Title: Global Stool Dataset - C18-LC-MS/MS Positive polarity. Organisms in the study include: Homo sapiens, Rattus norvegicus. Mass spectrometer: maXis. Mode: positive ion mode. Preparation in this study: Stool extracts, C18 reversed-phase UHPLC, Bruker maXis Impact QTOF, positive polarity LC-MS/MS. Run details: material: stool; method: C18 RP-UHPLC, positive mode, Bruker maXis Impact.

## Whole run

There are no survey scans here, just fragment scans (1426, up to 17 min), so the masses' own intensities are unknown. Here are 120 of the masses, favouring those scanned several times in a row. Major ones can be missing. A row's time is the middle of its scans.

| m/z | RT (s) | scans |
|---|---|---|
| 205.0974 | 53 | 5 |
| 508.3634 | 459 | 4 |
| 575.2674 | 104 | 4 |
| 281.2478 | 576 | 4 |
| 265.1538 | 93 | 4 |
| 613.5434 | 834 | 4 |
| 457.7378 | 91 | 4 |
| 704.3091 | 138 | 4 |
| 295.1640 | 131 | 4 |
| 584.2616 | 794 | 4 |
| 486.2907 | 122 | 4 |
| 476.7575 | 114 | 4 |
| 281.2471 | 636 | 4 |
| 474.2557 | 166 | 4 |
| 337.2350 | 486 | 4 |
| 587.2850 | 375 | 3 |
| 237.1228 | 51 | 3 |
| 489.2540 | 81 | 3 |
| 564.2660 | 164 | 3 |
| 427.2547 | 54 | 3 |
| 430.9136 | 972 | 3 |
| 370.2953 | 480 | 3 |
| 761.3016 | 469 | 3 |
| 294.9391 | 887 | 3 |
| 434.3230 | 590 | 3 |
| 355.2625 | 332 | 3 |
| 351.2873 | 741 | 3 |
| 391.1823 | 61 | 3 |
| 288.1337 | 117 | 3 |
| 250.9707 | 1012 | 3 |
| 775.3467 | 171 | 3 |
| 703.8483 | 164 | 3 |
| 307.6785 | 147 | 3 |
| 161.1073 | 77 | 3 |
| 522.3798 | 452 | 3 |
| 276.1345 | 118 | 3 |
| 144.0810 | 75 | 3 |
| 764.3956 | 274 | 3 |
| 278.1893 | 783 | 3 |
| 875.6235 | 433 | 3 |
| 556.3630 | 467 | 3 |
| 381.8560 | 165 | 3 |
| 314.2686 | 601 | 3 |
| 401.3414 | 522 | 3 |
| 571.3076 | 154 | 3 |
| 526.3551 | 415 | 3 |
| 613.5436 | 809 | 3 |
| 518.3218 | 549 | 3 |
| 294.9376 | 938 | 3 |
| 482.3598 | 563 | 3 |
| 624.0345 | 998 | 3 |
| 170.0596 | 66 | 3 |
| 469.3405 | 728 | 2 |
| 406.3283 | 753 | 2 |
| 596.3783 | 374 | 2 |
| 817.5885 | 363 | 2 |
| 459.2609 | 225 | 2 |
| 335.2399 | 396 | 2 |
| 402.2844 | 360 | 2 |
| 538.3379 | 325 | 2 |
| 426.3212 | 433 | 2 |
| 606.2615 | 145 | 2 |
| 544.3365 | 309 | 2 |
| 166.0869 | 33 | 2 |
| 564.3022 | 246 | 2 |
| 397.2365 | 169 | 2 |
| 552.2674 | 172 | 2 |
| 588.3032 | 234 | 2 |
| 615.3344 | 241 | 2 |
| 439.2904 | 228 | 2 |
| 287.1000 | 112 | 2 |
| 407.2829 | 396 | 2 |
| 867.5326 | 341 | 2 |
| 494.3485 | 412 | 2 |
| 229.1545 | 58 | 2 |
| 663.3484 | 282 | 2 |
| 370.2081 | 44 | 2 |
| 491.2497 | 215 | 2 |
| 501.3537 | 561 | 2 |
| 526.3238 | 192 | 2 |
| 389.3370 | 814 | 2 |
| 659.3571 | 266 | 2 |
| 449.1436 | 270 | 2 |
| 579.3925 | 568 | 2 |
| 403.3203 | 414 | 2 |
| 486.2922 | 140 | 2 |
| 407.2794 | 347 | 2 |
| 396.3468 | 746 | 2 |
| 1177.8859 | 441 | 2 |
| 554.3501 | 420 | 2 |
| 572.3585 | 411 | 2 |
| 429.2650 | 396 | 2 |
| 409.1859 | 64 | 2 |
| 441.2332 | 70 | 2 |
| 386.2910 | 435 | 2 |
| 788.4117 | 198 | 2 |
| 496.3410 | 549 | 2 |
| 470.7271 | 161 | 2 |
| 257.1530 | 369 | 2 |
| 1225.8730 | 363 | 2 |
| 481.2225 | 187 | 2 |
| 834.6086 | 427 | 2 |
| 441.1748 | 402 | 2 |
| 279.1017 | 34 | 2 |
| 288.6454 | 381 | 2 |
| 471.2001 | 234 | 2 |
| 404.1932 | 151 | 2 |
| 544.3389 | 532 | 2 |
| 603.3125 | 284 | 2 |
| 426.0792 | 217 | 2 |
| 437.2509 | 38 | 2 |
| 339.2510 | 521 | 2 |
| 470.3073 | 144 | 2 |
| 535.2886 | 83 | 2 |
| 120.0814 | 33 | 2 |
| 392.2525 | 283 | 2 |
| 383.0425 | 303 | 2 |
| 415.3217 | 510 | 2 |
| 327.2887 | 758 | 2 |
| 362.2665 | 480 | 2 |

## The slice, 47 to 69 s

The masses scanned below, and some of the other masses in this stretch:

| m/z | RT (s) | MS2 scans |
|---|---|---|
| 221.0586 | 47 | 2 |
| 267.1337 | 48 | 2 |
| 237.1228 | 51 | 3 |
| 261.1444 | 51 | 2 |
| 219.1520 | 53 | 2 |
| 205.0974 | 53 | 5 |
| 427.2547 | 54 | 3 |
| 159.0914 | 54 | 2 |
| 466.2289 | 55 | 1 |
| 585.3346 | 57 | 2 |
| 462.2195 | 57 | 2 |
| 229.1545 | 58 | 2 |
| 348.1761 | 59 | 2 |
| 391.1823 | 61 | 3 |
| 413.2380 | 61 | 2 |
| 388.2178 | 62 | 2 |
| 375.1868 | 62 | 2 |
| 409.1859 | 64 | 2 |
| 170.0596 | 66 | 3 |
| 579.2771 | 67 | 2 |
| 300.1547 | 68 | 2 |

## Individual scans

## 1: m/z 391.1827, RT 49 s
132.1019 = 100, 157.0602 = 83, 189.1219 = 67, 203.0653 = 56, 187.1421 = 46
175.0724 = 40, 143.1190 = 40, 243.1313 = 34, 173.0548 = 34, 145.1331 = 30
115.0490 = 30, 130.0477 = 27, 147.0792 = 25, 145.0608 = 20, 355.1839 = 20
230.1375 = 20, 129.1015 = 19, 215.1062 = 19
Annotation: C15H27N4O8+; most likely C15H26N4O8 as [M+H]+. No structure assigned. A better scan would help confirm this.
Peaks:
- 115.0490 = C4H7N2O2+
- 129.1015 = C6H13N2O+
- 132.1019 = C6H14NO2+
- 145.0608 = C5H9N2O3+
- 145.1331 = C7H17N2O+
- 147.0792 = C10H11O+
- 157.0602 = C6H9N2O3+
- 173.0548 = C6H9N2O4+
- 175.0724 = C9H9N3O+•
- 189.1219 = C8H17N2O3+
- 203.0653 = C7H11N2O5+
- 230.1375 = C11H20NO4+

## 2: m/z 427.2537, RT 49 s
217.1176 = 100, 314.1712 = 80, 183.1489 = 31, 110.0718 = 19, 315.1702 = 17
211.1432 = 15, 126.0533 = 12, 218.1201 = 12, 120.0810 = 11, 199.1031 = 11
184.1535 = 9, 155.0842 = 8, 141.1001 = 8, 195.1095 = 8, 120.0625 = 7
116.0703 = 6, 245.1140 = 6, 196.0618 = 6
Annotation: C20H35N4O6+; most likely C20H34N4O6 as [M+H]+. No structure assigned. Class: Polypeptides.
Ranked candidates for C20H34N4O6 [M+H]+:
- 0.08 CCC(C)C(N)C(=O)N1CCCC1C(=O)N1CCCC1C(=O)NC(C(=O)O)C(C)O (in silico)
- 0.05 CC(C)CC(N)C(=O)N1CCCC1C(=O)N1CCCC1C(=O)NC(C(=O)O)C(C)O (in silico)
- 0.87 other
Peaks:
- 110.0718 = C5H8N3+
- 116.0703 = C5H10NO2+
- 120.0810 = C8H10N+
- 126.0533 = C4H6N4O+•
- 155.0842 = C12H11+
- 183.1489 = C10H19N2O+
- 199.1031 = C4H15N4O5+
- 211.1432 = C11H19N2O2+
- 217.1176 = C9H17N2O4+
- 245.1140 = C10H17N2O5+
- 314.1712 = C14H24N3O5+
- 315.1702 = C18H23N2O3+

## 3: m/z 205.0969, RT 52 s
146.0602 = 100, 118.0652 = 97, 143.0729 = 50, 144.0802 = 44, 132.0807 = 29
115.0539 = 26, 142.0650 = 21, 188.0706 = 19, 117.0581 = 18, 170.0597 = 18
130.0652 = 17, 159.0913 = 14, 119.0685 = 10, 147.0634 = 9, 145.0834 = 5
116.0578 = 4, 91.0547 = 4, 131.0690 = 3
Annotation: Tryptophan, C11H12N2O2, [M+H]+, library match (level 2). SMILES NC(Cc1c[nH]c2ccccc12)C(=O)O. Compound class: Indoles and derivatives.
Peaks:
- 91.0547 = C7H7+
- 115.0539 = C9H7+
- 117.0581 = C8H7N+•
- 118.0652 = C8H8N+
- 130.0652 = C9H8N+ indolylmethyl (quinolinium)
- 132.0807 = C9H10N+
- 142.0650 = C10H8N+
- 143.0729 = C10H9N+•
- 144.0802 = C10H10N+
- 146.0602 = C9H8NO+
- 159.0913 = C10H11N2+ tryptophan immonium
- 170.0597 = C11H8NO+
- 188.0706 = C11H10NO2+

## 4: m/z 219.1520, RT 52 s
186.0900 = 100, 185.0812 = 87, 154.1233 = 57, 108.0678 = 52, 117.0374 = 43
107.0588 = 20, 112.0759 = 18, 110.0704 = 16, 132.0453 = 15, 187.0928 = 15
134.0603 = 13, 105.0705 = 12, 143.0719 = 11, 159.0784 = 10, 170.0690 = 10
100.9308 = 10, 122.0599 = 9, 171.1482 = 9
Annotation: No annotation.

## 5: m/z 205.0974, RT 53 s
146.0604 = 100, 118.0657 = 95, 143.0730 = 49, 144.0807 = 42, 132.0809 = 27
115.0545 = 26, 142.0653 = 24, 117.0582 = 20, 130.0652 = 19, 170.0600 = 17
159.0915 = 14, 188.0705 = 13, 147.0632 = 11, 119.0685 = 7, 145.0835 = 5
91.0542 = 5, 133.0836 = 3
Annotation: [M+H]+, C11H12N2O2, NC(Cc1c[nH]c2ccccc12)C(=O)O, Tryptophan [level 2]. Belongs to Indoles and derivatives.
Peaks:
- 91.0542 = C7H7+
- 115.0545 = C9H7+
- 117.0582 = C8H7N+•
- 118.0657 = C8H8N+
- 130.0652 = C9H8N+ indolylmethyl (quinolinium)
- 132.0809 = C9H10N+
- 142.0653 = C10H8N+
- 143.0730 = C10H9N+•
- 144.0807 = C10H10N+
- 146.0604 = C9H8NO+
- 159.0915 = C10H11N2+ tryptophan immonium
- 170.0600 = C11H8NO+
- 188.0705 = C11H10NO2+

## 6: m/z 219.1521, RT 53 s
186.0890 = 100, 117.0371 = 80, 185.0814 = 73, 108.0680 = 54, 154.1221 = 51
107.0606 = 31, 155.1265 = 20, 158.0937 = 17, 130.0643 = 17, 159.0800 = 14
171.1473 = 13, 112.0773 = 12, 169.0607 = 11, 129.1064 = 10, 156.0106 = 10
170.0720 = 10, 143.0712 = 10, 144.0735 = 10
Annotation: Unknown.

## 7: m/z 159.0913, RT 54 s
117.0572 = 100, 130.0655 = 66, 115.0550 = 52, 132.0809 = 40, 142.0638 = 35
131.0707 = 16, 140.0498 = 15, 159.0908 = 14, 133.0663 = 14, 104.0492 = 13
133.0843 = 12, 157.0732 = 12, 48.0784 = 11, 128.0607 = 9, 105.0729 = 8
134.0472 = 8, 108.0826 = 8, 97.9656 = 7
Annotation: C10H11N2+; most likely C10H10N2 as [M+H]+. No structure assigned. Class: Indoles and derivatives.
Ranked candidates for C10H10N2 [M+H]+:
- 0.39 1,2,3,4-tetrahydropyrrolo[2,3-b]indole, c1ccc2c3c([nH]c2c1)NCC3
- 0.10 3-(aziridin-2-yl)-1H-indole, c1ccc2c(C3CN3)c[nH]c2c1
- 0.06 2-(1H-indol-3-yl)ethanimine, N=CCc1c[nH]c2ccccc12
- 0.45 other
Peaks:
- 104.0492 = C7H6N+
- 115.0550 = C9H7+
- 117.0572 = C8H7N+•
- 130.0655 = C9H8N+
- 132.0809 = C9H10N+
- 142.0638 = C10H8N+
- 159.0908 = precursor

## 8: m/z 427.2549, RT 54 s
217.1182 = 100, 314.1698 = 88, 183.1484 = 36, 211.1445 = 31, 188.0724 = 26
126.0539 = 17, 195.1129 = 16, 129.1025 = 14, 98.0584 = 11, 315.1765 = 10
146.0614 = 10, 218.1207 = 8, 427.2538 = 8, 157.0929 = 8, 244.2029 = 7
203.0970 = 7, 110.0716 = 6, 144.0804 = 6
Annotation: C20H35N4O6+; most likely C20H34N4O6 as [M+H]+. No structure assigned. Class: Polypeptides.
Ranked candidates for C20H34N4O6 [M+H]+:
- 0.08 CCC(C)C(N)C(=O)N1CCCC1C(=O)N1CCCC1C(=O)NC(C(=O)O)C(C)O (in silico)
- 0.05 CC(C)CC(N)C(=O)N1CCCC1C(=O)N1CCCC1C(=O)NC(C(=O)O)C(C)O (in silico)
- 0.87 other
Peaks:
- 110.0716 = C5H8N3+
- 126.0539 = C6H8NO2+
- 129.1025 = C6H13N2O+
- 144.0804 = C10H10N+
- 183.1484 = C10H19N2O+
- 195.1129 = C10H15N2O2+
- 211.1445 = C11H19N2O2+
- 217.1182 = C9H17N2O4+
- 314.1698 = C14H24N3O5+
- 427.2538 = precursor

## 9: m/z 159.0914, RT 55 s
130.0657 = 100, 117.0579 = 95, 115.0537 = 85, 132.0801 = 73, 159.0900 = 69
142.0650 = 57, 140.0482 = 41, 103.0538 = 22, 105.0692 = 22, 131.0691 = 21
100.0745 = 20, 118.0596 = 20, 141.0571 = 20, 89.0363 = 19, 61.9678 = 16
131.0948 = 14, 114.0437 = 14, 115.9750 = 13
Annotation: C10H11N2+; most likely C10H10N2 as [M+H]+. No structure assigned. Class: Indoles and derivatives.
Ranked candidates for C10H10N2 [M+H]+:
- 0.39 1,2,3,4-tetrahydropyrrolo[2,3-b]indole, c1ccc2c3c([nH]c2c1)NCC3
- 0.10 3-(aziridin-2-yl)-1H-indole, c1ccc2c(C3CN3)c[nH]c2c1
- 0.06 2-(1H-indol-3-yl)ethanimine, N=CCc1c[nH]c2ccccc12
- 0.45 other
Peaks:
- 103.0538 = C8H7+
- 105.0692 = C8H9+
- 115.0537 = C9H7+
- 117.0579 = C8H7N+•
- 130.0657 = C9H8N+
- 132.0801 = C9H10N+
- 141.0571 = C10H7N+•
- 142.0650 = C10H8N+
- 159.0900 = precursor

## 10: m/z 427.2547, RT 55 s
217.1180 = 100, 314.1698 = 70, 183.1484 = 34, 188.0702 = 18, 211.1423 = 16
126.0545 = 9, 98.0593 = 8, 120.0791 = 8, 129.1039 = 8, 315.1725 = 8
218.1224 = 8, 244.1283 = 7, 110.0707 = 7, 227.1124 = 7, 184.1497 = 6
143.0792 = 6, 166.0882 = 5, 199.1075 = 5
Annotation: C20H35N4O6+; most likely C20H34N4O6 as [M+H]+. No structure assigned. Class: Polypeptides.
Ranked candidates for C20H34N4O6 [M+H]+:
- 0.08 CCC(C)C(N)C(=O)N1CCCC1C(=O)N1CCCC1C(=O)NC(C(=O)O)C(C)O (in silico)
- 0.05 CC(C)CC(N)C(=O)N1CCCC1C(=O)N1CCCC1C(=O)NC(C(=O)O)C(C)O (in silico)
- 0.87 other
Peaks:
- 98.0593 = C5H8NO+
- 110.0707 = C5H8N3+
- 126.0545 = C6H8NO2+
- 183.1484 = C10H19N2O+
- 188.0702 = C11H10NO2+
- 199.1075 = C9H15N2O3+
- 211.1423 = C11H19N2O2+
- 217.1180 = C9H17N2O4+
- 227.1124 = C9H15N4O3+
- 244.1283 = C10H18N3O4+
- 314.1698 = C14H24N3O5+

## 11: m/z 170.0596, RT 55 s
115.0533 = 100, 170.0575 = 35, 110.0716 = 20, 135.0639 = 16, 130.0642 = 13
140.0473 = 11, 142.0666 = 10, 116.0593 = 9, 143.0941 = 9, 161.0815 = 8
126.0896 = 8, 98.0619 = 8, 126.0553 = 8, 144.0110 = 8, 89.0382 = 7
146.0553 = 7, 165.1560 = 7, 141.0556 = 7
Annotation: C11H8NO+; most likely C11H7NO as [M+H]+. No structure assigned.
Ranked candidates:
- 0.06 Indoleacrylic acid, O=C(O)C=Cc1c[nH]c2ccccc12 as [M+H-H2O]+
- 0.04 pyrano[3,2-f]indole, c1coc2cc3nccc3cc2c1 as [M+H]+
- 0.04 3-amino-2-naphthoic acid, Nc1cc2ccccc2cc1C(=O)O as [M+H-H2O]+
- 0.86 other
Peaks:
- 89.0382 = C7H5+
- 115.0533 = C9H7+

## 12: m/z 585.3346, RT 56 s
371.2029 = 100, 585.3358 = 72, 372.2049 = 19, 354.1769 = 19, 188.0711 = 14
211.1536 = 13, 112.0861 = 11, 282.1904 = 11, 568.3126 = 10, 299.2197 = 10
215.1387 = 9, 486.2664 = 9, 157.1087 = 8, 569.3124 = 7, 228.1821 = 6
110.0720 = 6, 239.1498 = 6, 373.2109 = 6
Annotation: C25H45N8O8+; most likely C25H44N8O8 as [M+H]+. No structure assigned. Class: Polypeptides.
Ranked candidates for C25H44N8O8 [M+H]+:
- 0.17 CC(C)C(NC(=O)C1CCCN1C(=O)C(CC(=O)O)NC(=O)C(NC(=O)C(N)CCCNC(=N)N)C(C)C)C(=O)O (in silico)
- 0.83 other
Peaks:
- 110.0720 = C5H8N3+
- 112.0861 = C5H10N3+
- 157.1087 = C6H13N4O+
- 188.0711 = C11H10NO2+
- 215.1387 = C10H19N2O3+
- 228.1821 = C10H22N5O+
- 354.1769 = C15H24N5O5+
- 371.2029 = C15H27N6O5+
- 486.2664 = C20H36N7O7+
- 585.3358 = precursor

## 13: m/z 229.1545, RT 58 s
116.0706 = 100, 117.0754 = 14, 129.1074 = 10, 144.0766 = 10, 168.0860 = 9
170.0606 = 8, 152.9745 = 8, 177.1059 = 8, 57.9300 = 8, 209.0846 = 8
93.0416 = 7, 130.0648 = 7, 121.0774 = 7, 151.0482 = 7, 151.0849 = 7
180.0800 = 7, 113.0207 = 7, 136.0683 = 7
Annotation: Tentative composition C11H21N2O3+.
Peaks:
- 116.0706 = C5H10NO2+
- 130.0648 = C9H8N+

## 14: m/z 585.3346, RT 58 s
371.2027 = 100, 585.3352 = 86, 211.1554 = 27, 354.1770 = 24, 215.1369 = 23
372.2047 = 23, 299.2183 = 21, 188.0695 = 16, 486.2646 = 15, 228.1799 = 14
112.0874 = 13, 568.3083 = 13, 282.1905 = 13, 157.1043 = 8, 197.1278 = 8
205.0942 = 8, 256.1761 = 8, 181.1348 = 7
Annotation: C25H45N8O8+; most likely C25H44N8O8 as [M+H]+. No structure assigned. Class: Polypeptides.
Ranked candidates for C25H44N8O8 [M+H]+:
- 0.17 CC(C)C(NC(=O)C1CCCN1C(=O)C(CC(=O)O)NC(=O)C(NC(=O)C(N)CCCNC(=N)N)C(C)C)C(=O)O (in silico)
- 0.83 other
Peaks:
- 112.0874 = C5H10N3+
- 188.0695 = C11H10NO2+
- 197.1278 = C10H17N2O2+
- 211.1554 = C10H19N4O+
- 256.1761 = C11H22N5O2+
- 299.2183 = C13H27N6O2+
- 354.1770 = C15H24N5O5+
- 371.2027 = C15H27N6O5+
- 486.2646 = C20H36N7O7+
- 568.3083 = C25H42N7O8+
- 585.3352 = precursor

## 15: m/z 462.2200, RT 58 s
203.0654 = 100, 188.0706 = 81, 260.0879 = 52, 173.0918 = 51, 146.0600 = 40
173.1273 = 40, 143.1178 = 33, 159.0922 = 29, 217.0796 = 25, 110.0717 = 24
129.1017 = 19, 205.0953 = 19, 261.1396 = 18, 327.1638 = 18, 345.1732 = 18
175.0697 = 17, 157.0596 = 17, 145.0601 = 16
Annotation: Fragments with one fitting formula: 145.0601 C5H9N2O3+.

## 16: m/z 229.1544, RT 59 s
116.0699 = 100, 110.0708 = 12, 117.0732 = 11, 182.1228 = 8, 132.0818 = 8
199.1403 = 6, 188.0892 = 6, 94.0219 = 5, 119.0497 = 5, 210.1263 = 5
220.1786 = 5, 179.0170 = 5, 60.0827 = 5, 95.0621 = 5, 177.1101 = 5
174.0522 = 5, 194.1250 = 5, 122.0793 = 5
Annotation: C11H21N2O3+; most likely C11H20N2O3 as [M+H]+. No structure assigned. Class: Carboxylic acids and derivatives.
Peaks:
- 116.0699 = C5H10NO2+
- 119.0497 = C8H7O+

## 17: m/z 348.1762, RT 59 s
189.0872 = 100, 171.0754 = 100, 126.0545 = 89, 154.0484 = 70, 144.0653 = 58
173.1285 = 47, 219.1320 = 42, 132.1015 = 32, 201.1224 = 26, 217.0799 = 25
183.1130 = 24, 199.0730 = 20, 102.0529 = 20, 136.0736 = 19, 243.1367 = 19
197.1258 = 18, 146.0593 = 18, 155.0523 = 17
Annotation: C14H26N3O7+; most likely C14H25N3O7 as [M+H]+. No structure assigned.
Ranked candidates for C14H25N3O7 [M+H]+:
- 0.12 Ser-Glu-Leu, CC(C)CC(NC(=O)C(CCC(=O)O)NC(=O)C(N)CO)C(=O)O
- 0.10 Ser-Glu-Ile, CCC(C)C(NC(=O)C(CCC(=O)O)NC(=O)C(N)CO)C(=O)O
- 0.78 other
Peaks:
- 126.0545 = C6H8NO2+
- 132.1015 = C6H14NO2+
- 144.0653 = C6H10NO3+
- 146.0593 = C9H8NO+
- 154.0484 = C7H8NO3+
- 171.0754 = C7H11N2O3+
- 173.1285 = C8H17N2O2+
- 183.1130 = C9H15N2O2+
- 189.0872 = C7H13N2O4+
- 199.0730 = C11H9N3O+•
- 201.1224 = C9H17N2O3+
- 217.0799 = C8H13N2O5+
- 219.1320 = C9H19N2O4+

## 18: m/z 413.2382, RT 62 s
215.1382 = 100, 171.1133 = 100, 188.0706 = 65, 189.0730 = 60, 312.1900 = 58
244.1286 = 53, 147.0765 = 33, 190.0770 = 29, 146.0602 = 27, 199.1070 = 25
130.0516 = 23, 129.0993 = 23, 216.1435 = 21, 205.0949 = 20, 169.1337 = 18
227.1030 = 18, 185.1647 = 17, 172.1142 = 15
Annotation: Not annotated.

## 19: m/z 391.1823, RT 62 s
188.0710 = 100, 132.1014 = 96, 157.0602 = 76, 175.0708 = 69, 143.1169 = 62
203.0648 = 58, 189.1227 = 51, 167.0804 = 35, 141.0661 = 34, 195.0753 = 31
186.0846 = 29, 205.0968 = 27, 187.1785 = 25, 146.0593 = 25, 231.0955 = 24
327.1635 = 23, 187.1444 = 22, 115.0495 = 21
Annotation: C15H27N4O8+; most likely C15H26N4O8 as [M+H]+. No structure assigned.
Ranked candidates for C15H26N4O8 [M+H]+:
- 0.07 CC(C)CC(NC(=O)CNC(=O)C(CC(=O)O)NC(=O)C(N)CO)C(=O)O (in silico)
- 0.05 CCC(C)C(NC(=O)CNC(=O)C(CC(=O)O)NC(=O)C(N)CO)C(=O)O (in silico)
- 0.88 other
Peaks:
- 115.0495 = C4H7N2O2+
- 132.1014 = C6H14NO2+
- 141.0661 = C6H9N2O2+
- 143.1169 = C7H15N2O+
- 146.0593 = C9H8NO+
- 157.0602 = C6H9N2O3+
- 167.0804 = C8H11N2O2+
- 175.0708 = C6H11N2O4+
- 187.1444 = C9H19N2O2+
- 188.0710 = C11H10NO2+
- 189.1227 = C8H17N2O3+
- 195.0753 = C9H11N2O3+
- 203.0648 = C7H11N2O5+
- 205.0968 = C11H13N2O2+
- 231.0955 = C9H15N2O5+

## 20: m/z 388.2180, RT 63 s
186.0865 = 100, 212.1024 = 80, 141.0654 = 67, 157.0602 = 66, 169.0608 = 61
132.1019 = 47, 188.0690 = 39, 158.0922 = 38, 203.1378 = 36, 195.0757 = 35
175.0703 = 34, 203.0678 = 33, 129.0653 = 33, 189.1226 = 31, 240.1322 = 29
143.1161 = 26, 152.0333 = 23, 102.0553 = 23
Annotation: C16H30N5O6+; most likely C16H29N5O6 as [M+H]+. No structure assigned.
Peaks:
- 102.0553 = C4H8NO2+
- 129.0653 = C5H9N2O2+
- 132.1019 = C6H14NO2+
- 141.0654 = C6H9N2O2+
- 152.0333 = C7H6NO3+
- 157.0602 = C6H9N2O3+
- 158.0922 = C6H12N3O2+
- 169.0608 = C7H9N2O3+
- 175.0703 = C6H11N2O4+
- 186.0865 = C7H12N3O3+
- 189.1226 = C8H17N2O3+
- 195.0757 = C9H11N2O3+
- 203.0678 = C10H9N3O2+•
- 203.1378 = C9H19N2O3+
- 212.1024 = C9H14N3O3+
- 240.1322 = C11H18N3O3+

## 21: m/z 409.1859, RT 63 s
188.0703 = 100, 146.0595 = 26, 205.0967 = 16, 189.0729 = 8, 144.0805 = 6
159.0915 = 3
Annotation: Ion formula C22H25N4O4+; adduct and structure open. Class: Indoles and derivatives.
Peaks:
- 144.0805 = C10H10N+
- 146.0595 = C9H8NO+
- 188.0703 = C11H10NO2+
- 205.0967 = C11H13N2O2+

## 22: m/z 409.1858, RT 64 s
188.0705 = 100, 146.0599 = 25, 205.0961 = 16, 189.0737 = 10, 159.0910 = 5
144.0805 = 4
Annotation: Ion formula C22H25N4O4+; adduct and structure open. Class: Indoles and derivatives.
Peaks:
- 146.0599 = C9H8NO+
- 159.0910 = C10H11N2+
- 188.0705 = C11H10NO2+
- 205.0961 = C11H13N2O2+

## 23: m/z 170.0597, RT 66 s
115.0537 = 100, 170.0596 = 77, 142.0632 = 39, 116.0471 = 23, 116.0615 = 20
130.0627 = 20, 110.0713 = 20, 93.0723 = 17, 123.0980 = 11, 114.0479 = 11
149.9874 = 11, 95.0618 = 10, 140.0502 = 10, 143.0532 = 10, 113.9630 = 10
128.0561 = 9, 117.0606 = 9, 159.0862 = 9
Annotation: Tentative composition C11H8NO+.

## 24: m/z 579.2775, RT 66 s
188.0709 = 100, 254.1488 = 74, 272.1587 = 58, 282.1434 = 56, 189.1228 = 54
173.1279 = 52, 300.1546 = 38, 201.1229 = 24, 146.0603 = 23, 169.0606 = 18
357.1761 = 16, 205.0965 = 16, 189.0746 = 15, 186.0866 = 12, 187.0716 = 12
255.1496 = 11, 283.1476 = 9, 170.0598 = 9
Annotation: Unknown.

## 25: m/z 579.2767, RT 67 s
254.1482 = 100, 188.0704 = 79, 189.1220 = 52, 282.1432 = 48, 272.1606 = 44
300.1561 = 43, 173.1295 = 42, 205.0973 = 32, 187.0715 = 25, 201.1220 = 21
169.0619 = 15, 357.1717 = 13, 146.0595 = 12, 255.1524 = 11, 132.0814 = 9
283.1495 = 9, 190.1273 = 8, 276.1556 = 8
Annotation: Fragments with one fitting formula: 132.0814 C9H10N+.

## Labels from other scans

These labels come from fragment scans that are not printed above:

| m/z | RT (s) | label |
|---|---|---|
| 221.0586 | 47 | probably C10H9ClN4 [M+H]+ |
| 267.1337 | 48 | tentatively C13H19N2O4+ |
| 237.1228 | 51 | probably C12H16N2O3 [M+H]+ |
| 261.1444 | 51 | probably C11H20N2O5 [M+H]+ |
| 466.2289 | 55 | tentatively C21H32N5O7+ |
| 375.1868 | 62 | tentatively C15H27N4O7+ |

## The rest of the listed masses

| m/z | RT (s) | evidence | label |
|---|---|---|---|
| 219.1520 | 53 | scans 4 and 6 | unknown |
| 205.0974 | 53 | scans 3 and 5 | putatively Tryptophan, C11H12N2O2 [M+H]+ |
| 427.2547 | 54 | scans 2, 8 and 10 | probably C20H34N4O6 [M+H]+ |
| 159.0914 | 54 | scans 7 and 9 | probably C10H10N2 [M+H]+ |
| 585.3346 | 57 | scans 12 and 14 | probably C25H44N8O8 [M+H]+ |
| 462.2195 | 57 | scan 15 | unknown |
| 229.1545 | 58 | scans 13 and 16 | probably C11H20N2O3 [M+H]+ |
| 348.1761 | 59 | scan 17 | probably C14H25N3O7 [M+H]+ |
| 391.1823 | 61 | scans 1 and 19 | probably C15H26N4O8 [M+H]+ |
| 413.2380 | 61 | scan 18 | unknown |
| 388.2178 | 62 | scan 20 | probably C16H29N5O6 [M+H]+ |
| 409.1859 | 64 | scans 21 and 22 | C22H25N4O4+ |
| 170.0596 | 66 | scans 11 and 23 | probably C11H7NO [M+H]+ |
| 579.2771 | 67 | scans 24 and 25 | unknown |
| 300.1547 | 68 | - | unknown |